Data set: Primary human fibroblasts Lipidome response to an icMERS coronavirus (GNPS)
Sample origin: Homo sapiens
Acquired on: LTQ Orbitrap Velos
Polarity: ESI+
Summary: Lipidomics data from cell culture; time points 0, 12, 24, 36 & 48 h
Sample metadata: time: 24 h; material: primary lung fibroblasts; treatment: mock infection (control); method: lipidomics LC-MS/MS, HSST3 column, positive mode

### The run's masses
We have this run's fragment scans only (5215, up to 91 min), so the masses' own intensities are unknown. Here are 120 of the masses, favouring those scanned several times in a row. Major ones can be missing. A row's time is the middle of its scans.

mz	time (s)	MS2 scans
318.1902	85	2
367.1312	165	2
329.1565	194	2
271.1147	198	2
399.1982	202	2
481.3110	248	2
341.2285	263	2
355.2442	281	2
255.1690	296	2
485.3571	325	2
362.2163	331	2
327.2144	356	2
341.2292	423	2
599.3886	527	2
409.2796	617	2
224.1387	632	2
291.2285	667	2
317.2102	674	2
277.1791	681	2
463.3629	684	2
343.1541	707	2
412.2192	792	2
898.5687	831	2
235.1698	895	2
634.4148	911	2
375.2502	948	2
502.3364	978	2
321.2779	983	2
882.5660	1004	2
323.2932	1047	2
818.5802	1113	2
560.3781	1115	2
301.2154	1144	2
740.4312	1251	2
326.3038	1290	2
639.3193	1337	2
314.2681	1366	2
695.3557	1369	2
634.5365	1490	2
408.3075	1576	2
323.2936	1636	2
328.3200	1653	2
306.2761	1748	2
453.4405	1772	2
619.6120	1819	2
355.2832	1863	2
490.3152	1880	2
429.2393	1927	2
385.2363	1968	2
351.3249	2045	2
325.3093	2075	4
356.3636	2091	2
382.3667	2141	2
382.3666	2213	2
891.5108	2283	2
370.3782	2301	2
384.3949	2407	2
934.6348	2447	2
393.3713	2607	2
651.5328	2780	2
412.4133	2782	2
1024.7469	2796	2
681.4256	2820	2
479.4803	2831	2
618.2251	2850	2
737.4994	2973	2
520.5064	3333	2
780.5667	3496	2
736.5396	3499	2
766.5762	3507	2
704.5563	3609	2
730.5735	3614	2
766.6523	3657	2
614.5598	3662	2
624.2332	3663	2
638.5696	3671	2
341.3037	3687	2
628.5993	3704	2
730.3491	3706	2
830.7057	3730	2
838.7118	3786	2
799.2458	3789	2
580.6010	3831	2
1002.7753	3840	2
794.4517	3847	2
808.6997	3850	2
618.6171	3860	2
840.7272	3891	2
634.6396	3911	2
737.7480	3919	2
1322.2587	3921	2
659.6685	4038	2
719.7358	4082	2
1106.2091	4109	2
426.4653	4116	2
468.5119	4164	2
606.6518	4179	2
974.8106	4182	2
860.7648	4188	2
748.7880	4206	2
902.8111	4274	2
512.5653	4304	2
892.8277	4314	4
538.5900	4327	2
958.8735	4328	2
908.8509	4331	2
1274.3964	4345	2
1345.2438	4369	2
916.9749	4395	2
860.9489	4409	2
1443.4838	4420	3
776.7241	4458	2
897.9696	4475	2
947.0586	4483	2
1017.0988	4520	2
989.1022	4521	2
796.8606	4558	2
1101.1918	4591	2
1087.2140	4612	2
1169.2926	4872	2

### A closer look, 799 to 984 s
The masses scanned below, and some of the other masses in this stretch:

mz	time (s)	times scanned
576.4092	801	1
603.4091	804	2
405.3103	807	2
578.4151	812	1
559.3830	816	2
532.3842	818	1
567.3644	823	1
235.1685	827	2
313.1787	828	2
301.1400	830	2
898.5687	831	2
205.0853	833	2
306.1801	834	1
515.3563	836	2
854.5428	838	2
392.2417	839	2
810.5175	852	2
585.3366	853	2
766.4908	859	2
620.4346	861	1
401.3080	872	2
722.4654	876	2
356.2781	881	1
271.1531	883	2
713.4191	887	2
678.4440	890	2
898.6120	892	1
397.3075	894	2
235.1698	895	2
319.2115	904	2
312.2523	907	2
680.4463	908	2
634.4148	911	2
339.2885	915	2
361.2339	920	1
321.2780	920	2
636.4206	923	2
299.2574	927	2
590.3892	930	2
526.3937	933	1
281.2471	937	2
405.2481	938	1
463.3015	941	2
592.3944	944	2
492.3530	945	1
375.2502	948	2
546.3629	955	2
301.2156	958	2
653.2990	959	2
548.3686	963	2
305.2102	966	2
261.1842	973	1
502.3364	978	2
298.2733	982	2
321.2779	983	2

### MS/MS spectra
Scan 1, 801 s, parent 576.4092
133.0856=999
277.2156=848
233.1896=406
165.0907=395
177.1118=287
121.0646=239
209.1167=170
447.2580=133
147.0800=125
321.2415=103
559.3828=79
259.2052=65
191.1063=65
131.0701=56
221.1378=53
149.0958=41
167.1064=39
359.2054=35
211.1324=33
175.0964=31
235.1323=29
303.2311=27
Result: [M+NH4]+ of C30H54O9; a weak lead is Anapoe-X-114, CC(C)(C)CC(C)(C)c1ccc(OCCOCCOCCOCCOCCOCCOCCOCCO)cc1 or something close to it.
Assigned peaks: 121.0646: C8H9O+; 131.0701: C6H11O3+; 133.0856: C6H13O3+; 147.0800: C10H11O+; 149.0958: C10H13O+; 165.0907: C10H13O2+; 177.1118: C8H17O4+; 191.1063: C12H15O2+; 209.1167: C12H17O3+; 221.1378: C10H21O5+; 233.1896: C16H25O+; 259.2052: C18H27O+; 277.2156: C18H29O2+; 447.2580: C22H39O9+; 559.3828: C30H55O9+ (NH3 lost)
Possible structures for C30H54O9 [M+NH4]+ (probability): Anapoe-X-114, CC(C)(C)CC(C)(C)c1ccc(OCCOCCOCCOCCOCCOCCOCCOCCO)cc1 36%; none of these 64%

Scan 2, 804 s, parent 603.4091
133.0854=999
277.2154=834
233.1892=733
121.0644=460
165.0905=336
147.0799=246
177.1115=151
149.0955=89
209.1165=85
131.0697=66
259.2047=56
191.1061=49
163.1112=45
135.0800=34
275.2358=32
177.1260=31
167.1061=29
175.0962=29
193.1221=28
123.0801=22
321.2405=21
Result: Level 3: related to the [M+H]+ ion of Nonoxynol-9, CCCCCCCCCc1ccc(OCCOCCOCCOCCOCCOCCOCCOCCOCCO)cc1, with -CH2 (-14.0157 Da). Formula C32H58O10, [M+H]+. Reads as one CH2 fewer (demethylated form or lower homolog). The link is tentative.
Assigned peaks: 121.0644: C8H9O+; 133.0854: C6H13O3+; 147.0799: C10H11O+; 165.0905: C10H13O2+; 177.1115: C8H17O4+; 209.1165: C12H17O3+; 233.1892: C16H25O+; 277.2154: C18H29O2+; 321.2405: C20H33O3+

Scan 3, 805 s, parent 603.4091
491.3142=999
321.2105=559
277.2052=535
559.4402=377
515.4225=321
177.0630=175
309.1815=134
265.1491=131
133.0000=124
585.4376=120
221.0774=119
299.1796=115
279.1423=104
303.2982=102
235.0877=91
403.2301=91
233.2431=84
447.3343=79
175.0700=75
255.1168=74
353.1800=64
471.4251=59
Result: Tentative composition C32H59O10+. This scan alone may not settle the call. Much of the strong signal is not assigned to this ion.

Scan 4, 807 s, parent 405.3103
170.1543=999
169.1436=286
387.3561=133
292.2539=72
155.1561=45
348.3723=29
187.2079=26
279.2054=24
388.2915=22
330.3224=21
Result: Small ions: 170.1543 C10H20NO+, 169.1436 C8H17N4+. Ranked ion formulas (unconfirmed): C24H41N2O3+, score 0.22.

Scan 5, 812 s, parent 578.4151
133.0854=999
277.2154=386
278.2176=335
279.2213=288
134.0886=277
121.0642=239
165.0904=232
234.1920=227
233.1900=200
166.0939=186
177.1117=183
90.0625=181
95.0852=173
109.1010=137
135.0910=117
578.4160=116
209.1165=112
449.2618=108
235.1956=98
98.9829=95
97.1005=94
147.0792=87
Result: Ion C30H58NO9+, likely [M+NH4]+ of C30H54O9; structure open. What was isolated is the M+2 isotope of that ion.

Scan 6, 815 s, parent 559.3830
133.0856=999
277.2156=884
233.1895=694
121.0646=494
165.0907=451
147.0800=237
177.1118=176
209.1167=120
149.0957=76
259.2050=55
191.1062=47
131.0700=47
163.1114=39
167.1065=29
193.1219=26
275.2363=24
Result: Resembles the [M+H]+ spectrum of Nonoxynol-9 (CCCCCCCCCc1ccc(OCCOCCOCCOCCOCCOCCOCCOCCOCCO)cc1, m/z 617.4259); the precursor differs by -C3H6O. Ion C30H55O9+, neutral C30H54O9. Treat the relationship as a lead only.
Assigned peaks: 121.0646: C8H9O+; 133.0856: C6H13O3+; 147.0800: C10H11O+; 165.0907: C10H13O2+; 177.1118: C8H17O4+; 209.1167: C12H17O3+; 233.1895: C16H25O+; 277.2156: C18H29O2+

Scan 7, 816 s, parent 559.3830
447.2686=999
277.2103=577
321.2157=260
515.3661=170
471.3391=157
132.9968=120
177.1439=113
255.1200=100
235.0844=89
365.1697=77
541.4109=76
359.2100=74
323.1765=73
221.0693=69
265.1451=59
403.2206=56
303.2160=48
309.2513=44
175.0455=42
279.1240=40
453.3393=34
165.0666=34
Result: The ion is C30H55O9+. This scan alone may not settle the call. Much of the strong signal is not assigned to this ion.

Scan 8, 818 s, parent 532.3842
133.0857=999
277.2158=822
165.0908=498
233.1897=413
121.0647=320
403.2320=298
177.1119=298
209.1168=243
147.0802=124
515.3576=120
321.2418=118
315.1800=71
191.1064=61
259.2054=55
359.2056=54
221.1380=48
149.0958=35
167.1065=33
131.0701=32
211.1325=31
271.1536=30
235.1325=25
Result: [M+NH4]+ of C28H50O8; a weak lead is CC(C)(C)CC(C)(C)c1ccc(OCCOCCOCCOCCOCCOCCOCCO)cc1 or something close to it.
Assigned peaks: 121.0647: C8H9O+; 147.0802: C10H11O+; 165.0908: C10H13O2+; 191.1064: C12H15O2+; 209.1168: C12H17O3+; 233.1897: C16H25O+; 259.2054: C18H27O+; 277.2158: C18H29O2+; 315.1800: C16H27O6+; 359.2056: C18H31O7+; 403.2320: C20H35O8+; 515.3576: C28H51O8+ (NH3 lost)
Possible structures for C28H50O8 [M+NH4]+ (probability): CC(C)(C)CC(C)(C)c1ccc(OCCOCCOCCOCCOCCOCCOCCO)cc1 43%; none of these 57%

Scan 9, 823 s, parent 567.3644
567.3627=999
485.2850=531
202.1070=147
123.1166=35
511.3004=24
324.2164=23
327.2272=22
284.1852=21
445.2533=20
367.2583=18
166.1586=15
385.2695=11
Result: Ion C30H51N2O8+, likely [M+H]+ of C30H50N2O8; structure open.
Assigned peaks: 123.1166: C9H15+; 202.1070: C9H16NO4+; 284.1852: C15H26NO4+; 324.2164: C18H30NO4+; 327.2272: C17H31N2O4+; 485.2850: C24H41N2O8+ (C6H10 lost); 511.3004: C26H43N2O8+ (C4H8 lost); 567.3627: C30H51N2O8+ precursor

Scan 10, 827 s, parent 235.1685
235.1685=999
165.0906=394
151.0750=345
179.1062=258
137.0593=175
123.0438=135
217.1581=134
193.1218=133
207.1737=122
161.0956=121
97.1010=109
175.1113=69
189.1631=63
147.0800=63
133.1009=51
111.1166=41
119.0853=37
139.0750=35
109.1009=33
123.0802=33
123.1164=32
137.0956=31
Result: The ion is C15H23O2+.
Assigned peaks: 97.1010: C7H13+; 109.1009: C8H13+; 111.1166: C8H15+; 119.0853: C9H11+; 123.0438: C7H7O2+; 123.0802: C8H11O+; 123.1164: C9H15+; 133.1009: C10H13+; 137.0593: C8H9O2+ (C7H14 lost); 137.0956: C9H13O+ (C6H10O lost); 139.0750: C8H11O2+ (C7H12 lost); 147.0800: C10H11O+ (C5H12O lost); 151.0750: C9H11O2+ (C6H12 lost); 161.0956: C11H13O+ (C4H10O lost); 165.0906: C10H13O2+ (C5H10 lost); 175.1113: C12H15O+ (C3H8O lost); 179.1062: C11H15O2+ (C4H8 lost); 189.1631: C14H21+ (CH2O2 lost); 193.1218: C12H17O2+ (C3H6 lost); 207.1737: C14H23O+ (CO lost); 217.1581: C15H21O+ (H2O lost); 235.1685: C15H23O2+ precursor

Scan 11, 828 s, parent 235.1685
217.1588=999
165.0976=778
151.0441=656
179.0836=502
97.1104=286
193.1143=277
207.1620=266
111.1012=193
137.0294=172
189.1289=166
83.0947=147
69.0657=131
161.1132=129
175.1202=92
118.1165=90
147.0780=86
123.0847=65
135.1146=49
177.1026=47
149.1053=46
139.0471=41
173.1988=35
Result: Ion C15H23O2+, likely [M+H]+ of C15H22O2; structure open. Much of the strong signal is not assigned to this ion.

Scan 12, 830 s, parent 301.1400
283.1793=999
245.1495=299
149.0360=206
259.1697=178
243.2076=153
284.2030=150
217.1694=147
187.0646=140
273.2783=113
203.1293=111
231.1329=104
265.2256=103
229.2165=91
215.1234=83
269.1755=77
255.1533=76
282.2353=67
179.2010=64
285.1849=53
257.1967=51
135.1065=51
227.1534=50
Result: Tentative composition C16H22NaO4+.

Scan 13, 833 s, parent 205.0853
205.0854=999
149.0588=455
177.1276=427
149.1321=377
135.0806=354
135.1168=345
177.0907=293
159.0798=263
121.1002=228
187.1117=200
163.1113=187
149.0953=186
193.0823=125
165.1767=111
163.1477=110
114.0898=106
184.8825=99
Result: Tentative composition C12H13O3+.

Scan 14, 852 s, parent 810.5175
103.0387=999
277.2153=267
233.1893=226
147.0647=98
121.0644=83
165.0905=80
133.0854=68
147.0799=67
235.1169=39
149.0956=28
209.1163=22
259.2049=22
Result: Ion C40H76NO15+, likely [M+NH4]+ of C40H72O15; structure open. Class: Benzene and substituted derivatives.
Assigned peaks: 103.0387: C4H7O3+; 121.0644: C8H9O+; 133.0854: C6H13O3+; 147.0647: C6H11O4+; 147.0799: C10H11O+; 165.0905: C10H13O2+; 233.1893: C16H25O+; 277.2153: C18H29O2+
Possible structures for C40H72O15 [M+NH4]+ (probability): CCCCCCCCc1ccc(OCCOCCOCCOCCOCCOCCOCCOCCOCCOCCOCCOCCOCC(=O)O)cc1 25%; CC(C)(C)CC(C)(C)c1ccc(OCCOCCOCCOCCOCCOCCOCCOCCOCCOCCOCCOCCOCC(=O)O)cc1 (in silico) 13%; none of these 62%

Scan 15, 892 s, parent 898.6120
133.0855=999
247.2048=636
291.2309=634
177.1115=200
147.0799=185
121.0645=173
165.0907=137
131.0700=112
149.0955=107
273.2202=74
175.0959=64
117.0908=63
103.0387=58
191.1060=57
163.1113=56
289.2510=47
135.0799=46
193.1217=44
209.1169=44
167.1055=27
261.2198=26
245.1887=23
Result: [M+NH4]+ of C45H84O16; a weak lead is CCCCCCCCCc1ccc(OCCOCCOCCOCCOCCOCCOCCOCCOCCOCCOCCOCCOCCOCCOCCO)cc1 or something close to it.
Assigned peaks: 103.0387: C4H7O3+; 117.0908: C6H13O2+; 121.0645: C8H9O+; 131.0700: C6H11O3+; 133.0855: C6H13O3+; 135.0799: C9H11O+; 147.0799: C10H11O+; 149.0955: C10H13O+; 163.1113: C11H15O+; 165.0907: C10H13O2+; 175.0959: C8H15O4+; 177.1115: C8H17O4+; 191.1060: C12H15O2+; 193.1217: C12H17O2+; 209.1169: C12H17O3+; 247.2048: C17H27O+; 273.2202: C19H29O+; 289.2510: C20H33O+; 291.2309: C19H31O2+
Possible structures for C45H84O16 [M+NH4]+ (probability): CCCCCCCCCc1ccc(OCCOCCOCCOCCOCCOCCOCCOCCOCCOCCOCCOCCOCCOCCOCCO)cc1 16%; CCCCCC(C)(CC)c1ccc(OCCOCCOCCOCCOCCOCCOCCOCCOCCOCCOCCOCCOCCOCCOCCO)cc1 4%; none of these 80%

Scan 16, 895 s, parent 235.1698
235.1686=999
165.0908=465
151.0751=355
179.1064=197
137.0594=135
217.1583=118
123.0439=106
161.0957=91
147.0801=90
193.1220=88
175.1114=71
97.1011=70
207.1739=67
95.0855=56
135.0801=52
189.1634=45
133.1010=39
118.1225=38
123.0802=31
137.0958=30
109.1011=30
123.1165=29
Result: Ion C15H23O2+, likely [M+H]+ of C15H22O2; structure open.
Assigned peaks: 95.0855: C7H11+; 97.1011: C7H13+; 109.1011: C8H13+; 123.0439: C7H7O2+; 123.0802: C8H11O+; 123.1165: C9H15+; 133.1010: C10H13+; 135.0801: C9H11O+; 137.0594: C8H9O2+ (C7H14 lost); 137.0958: C9H13O+ (C6H10O lost); 147.0801: C10H11O+ (C5H12O lost); 151.0751: C9H11O2+ (C6H12 lost); 161.0957: C11H13O+ (C4H10O lost); 165.0908: C10H13O2+ (C5H10 lost); 175.1114: C12H15O+ (C3H8O lost); 179.1064: C11H15O2+ (C4H8 lost); 189.1634: C14H21+ (CH2O2 lost); 193.1220: C12H17O2+ (C3H6 lost); 207.1739: C14H23O+ (CO lost); 217.1583: C15H21O+ (H2O lost); 235.1686: C15H23O2+ precursor

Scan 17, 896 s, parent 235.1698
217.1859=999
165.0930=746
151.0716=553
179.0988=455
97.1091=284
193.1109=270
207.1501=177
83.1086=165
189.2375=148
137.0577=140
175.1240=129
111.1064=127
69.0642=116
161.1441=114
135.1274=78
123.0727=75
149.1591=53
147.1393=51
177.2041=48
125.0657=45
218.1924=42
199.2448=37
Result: The ion is C15H23O2+. This scan alone may not settle the call. Much of the strong signal is not assigned to this ion.

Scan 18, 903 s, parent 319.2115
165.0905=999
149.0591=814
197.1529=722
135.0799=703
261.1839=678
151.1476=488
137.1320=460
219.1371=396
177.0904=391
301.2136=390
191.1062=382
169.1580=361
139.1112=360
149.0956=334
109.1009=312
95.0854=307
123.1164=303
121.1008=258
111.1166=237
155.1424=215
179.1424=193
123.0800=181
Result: Small ions: 151.1476 C11H19+, 137.1320 C10H17+, 123.1164 C9H15+, 111.1166 C8H15+, 109.1009 C8H13+, 95.0854 C7H11+. Ranked ion formulas (unconfirmed): C17H27N4O2+, score 0.27.

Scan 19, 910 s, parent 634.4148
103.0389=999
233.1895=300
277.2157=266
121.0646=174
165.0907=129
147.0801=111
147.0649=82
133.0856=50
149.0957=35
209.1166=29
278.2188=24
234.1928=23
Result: Ion C32H60NO11+, likely [M+NH4]+ of C32H56O11; structure open.
Assigned peaks: 103.0389: C4H7O3+; 121.0646: C8H9O+; 133.0856: C6H13O3+; 147.0649: C6H11O4+; 147.0801: C10H11O+; 165.0907: C10H13O2+; 233.1895: C16H25O+; 277.2157: C18H29O2+
Possible structures for C32H56O11 [M+NH4]+ (probability): CC(C)(C)CC(C)(C)c1ccc(OCCOCCOCCOCCOCCOCCOCCOCCOCC(=O)O)cc1 (in silico) 16%; CCCCCCCCc1ccc(OCCOCCOCCOCCOCCOCCOCCOCCOCC(=O)O)cc1 7%; CCCCCCCCc1ccccc1OCCOCCOCCOCCOCCOCCOCCOCCOCC(=O)O 4%; none of these 73%

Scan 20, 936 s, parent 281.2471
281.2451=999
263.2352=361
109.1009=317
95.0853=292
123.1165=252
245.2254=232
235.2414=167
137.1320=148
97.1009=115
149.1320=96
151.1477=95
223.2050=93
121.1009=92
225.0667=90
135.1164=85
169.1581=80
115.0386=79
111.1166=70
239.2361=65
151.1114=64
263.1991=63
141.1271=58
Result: The ion is C18H33O2+.
Assigned peaks: 95.0853: C7H11+; 97.1009: C7H13+; 109.1009: C8H13+; 111.1166: C8H15+; 121.1009: C9H13+; 123.1165: C9H15+; 135.1164: C10H15+; 137.1320: C10H17+; 141.1271: C9H17O+; 149.1320: C11H17+; 151.1114: C10H15O+; 151.1477: C11H19+; 169.1581: C11H21O+; 223.2050: C15H27O+ (C3H6O lost); 235.2414: C17H31+ (CH2O2 lost); 239.2361: C16H31O+ (C2H2O lost); 245.2254: C18H29+ (2 H2O lost); 263.2352: C18H31O+ (H2O lost); 281.2451: C18H33O2+ precursor

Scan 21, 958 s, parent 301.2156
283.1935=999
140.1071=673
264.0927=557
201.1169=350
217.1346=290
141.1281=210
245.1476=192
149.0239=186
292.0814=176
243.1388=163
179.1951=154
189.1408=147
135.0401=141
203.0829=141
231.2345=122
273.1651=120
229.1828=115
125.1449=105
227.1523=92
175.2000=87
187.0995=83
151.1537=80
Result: Tentative composition C20H29O2+. This scan alone may not settle the call. Much of the strong signal is not assigned to this ion.

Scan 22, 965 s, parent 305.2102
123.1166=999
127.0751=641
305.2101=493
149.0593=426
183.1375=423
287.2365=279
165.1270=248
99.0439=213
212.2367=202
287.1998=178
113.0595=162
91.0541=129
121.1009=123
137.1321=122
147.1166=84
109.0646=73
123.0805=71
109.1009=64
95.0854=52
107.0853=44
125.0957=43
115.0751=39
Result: The ion is C19H29O3+.
Assigned peaks: 91.0541: C7H7+; 95.0854: C7H11+; 99.0439: C5H7O2+; 107.0853: C8H11+; 109.0646: C7H9O+; 109.1009: C8H13+; 113.0595: C6H9O2+; 121.1009: C9H13+; 123.0805: C8H11O+; 123.1166: C9H15+; 125.0957: C8H13O+; 127.0751: C7H11O2+; 137.1321: C10H17+; 147.1166: C11H15+; 149.0593: C9H9O2+; 165.1270: C11H17O+; 183.1375: C11H19O2+; 287.1998: C19H27O2+ (H2O lost); 305.2101: C19H29O3+ precursor

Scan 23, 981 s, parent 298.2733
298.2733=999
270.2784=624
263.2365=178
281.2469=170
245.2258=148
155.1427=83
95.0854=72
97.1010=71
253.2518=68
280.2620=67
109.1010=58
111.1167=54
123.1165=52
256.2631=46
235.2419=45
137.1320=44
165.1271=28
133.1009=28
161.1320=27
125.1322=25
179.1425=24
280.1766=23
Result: The ion is C18H36NO2+.
Assigned peaks: 95.0854: C7H11+; 97.1010: C7H13+; 109.1010: C8H13+; 111.1167: C8H15+; 123.1165: C9H15+; 133.1009: C10H13+; 137.1320: C10H17+; 155.1427: C10H19O+; 161.1320: C12H17+; 235.2419: C17H31+ (CH5NO2 lost); 245.2258: C18H29+ (2 H2O + NH3 lost); 253.2518: C17H33O+ (CH3NO lost); 256.2631: C16H34NO+ (C2H2O lost); 263.2365: C18H31O+ (H2O + NH3 lost); 270.2784: C17H36NO+ (CO lost); 280.2620: C18H34NO+ (H2O lost); 281.2469: C18H33O2+ (NH3 lost); 298.2733: C18H36NO2+ precursor

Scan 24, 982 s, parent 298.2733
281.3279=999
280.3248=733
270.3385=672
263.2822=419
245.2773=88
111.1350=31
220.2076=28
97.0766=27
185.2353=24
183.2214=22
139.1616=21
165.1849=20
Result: The ion is C18H36NO2+. Much of the strong signal is not assigned to this ion.

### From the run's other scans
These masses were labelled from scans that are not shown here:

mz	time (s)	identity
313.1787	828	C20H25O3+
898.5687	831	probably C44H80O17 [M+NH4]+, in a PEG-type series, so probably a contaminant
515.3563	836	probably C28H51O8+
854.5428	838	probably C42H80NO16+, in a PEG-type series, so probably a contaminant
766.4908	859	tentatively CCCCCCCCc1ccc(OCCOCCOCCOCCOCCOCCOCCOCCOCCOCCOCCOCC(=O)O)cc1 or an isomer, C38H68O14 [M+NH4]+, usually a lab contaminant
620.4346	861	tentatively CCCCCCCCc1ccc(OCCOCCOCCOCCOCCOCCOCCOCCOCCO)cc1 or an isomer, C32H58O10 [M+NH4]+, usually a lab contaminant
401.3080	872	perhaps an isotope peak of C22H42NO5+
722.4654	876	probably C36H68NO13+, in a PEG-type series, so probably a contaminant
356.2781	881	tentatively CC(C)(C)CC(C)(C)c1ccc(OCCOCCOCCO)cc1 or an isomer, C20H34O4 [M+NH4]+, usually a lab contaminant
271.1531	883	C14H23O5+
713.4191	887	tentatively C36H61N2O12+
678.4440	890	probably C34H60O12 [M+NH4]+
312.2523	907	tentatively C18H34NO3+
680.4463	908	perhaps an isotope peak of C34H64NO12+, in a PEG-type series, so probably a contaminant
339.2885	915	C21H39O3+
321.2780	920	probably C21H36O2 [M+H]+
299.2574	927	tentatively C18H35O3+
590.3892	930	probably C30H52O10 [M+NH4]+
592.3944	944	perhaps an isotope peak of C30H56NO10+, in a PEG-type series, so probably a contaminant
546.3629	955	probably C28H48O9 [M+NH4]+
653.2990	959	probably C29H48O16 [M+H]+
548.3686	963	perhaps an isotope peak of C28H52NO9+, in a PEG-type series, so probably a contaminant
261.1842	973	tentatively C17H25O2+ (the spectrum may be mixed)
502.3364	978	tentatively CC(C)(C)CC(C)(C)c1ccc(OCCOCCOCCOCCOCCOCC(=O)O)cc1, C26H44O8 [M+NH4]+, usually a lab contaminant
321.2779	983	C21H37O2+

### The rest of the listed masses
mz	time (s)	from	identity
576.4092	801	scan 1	tentatively Anapoe-X-114 or an isomer, C30H54O9 [M+NH4]+, usually a lab contaminant
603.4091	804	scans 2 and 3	probably C32H58O10 [M+H]+
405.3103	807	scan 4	unknown
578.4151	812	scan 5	perhaps an isotope peak of C30H58NO9+
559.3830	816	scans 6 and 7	probably C30H54O9 [M+H]+
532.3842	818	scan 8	tentatively CC(C)(C)CC(C)(C)c1ccc(OCCOCCOCCOCCOCCOCCOCCO)cc1 or an isomer, C28H50O8 [M+NH4]+, usually a lab contaminant
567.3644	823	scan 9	probably C30H50N2O8 [M+H]+
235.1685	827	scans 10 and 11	probably C15H22O2 [M+H]+ (the spectrum may be mixed)
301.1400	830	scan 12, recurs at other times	tentatively C16H22NaO4+ (perhaps background, or a peak's tail)
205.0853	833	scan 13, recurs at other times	tentatively C12H13O3+ (perhaps background, or a peak's tail)
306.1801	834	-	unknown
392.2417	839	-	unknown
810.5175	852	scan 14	probably C40H72O15 [M+NH4]+, in a PEG-type series, so probably a contaminant
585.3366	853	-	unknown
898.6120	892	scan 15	tentatively CCCCCCCCCc1ccc(OCCOCCOCCOCCOCCOCCOCCOCCOCCOCCOCCOCCOCCOCCOCCO)cc1 or an isomer, C45H84O16 [M+NH4]+, usually a lab contaminant
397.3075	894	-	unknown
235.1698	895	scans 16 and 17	probably C15H22O2 [M+H]+
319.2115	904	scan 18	unknown
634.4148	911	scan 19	probably C32H56O11 [M+NH4]+
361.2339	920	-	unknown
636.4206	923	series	probably a PEG-type polymer or detergent, one of a series 44.026 Da apart in neutral mass
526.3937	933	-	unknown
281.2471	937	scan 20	C18H33O2+
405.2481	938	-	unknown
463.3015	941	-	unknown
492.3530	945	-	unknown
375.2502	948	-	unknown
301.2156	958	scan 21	tentatively C20H29O2+ (the spectrum may be mixed)
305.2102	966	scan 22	C19H29O3+
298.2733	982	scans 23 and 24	C18H36NO2+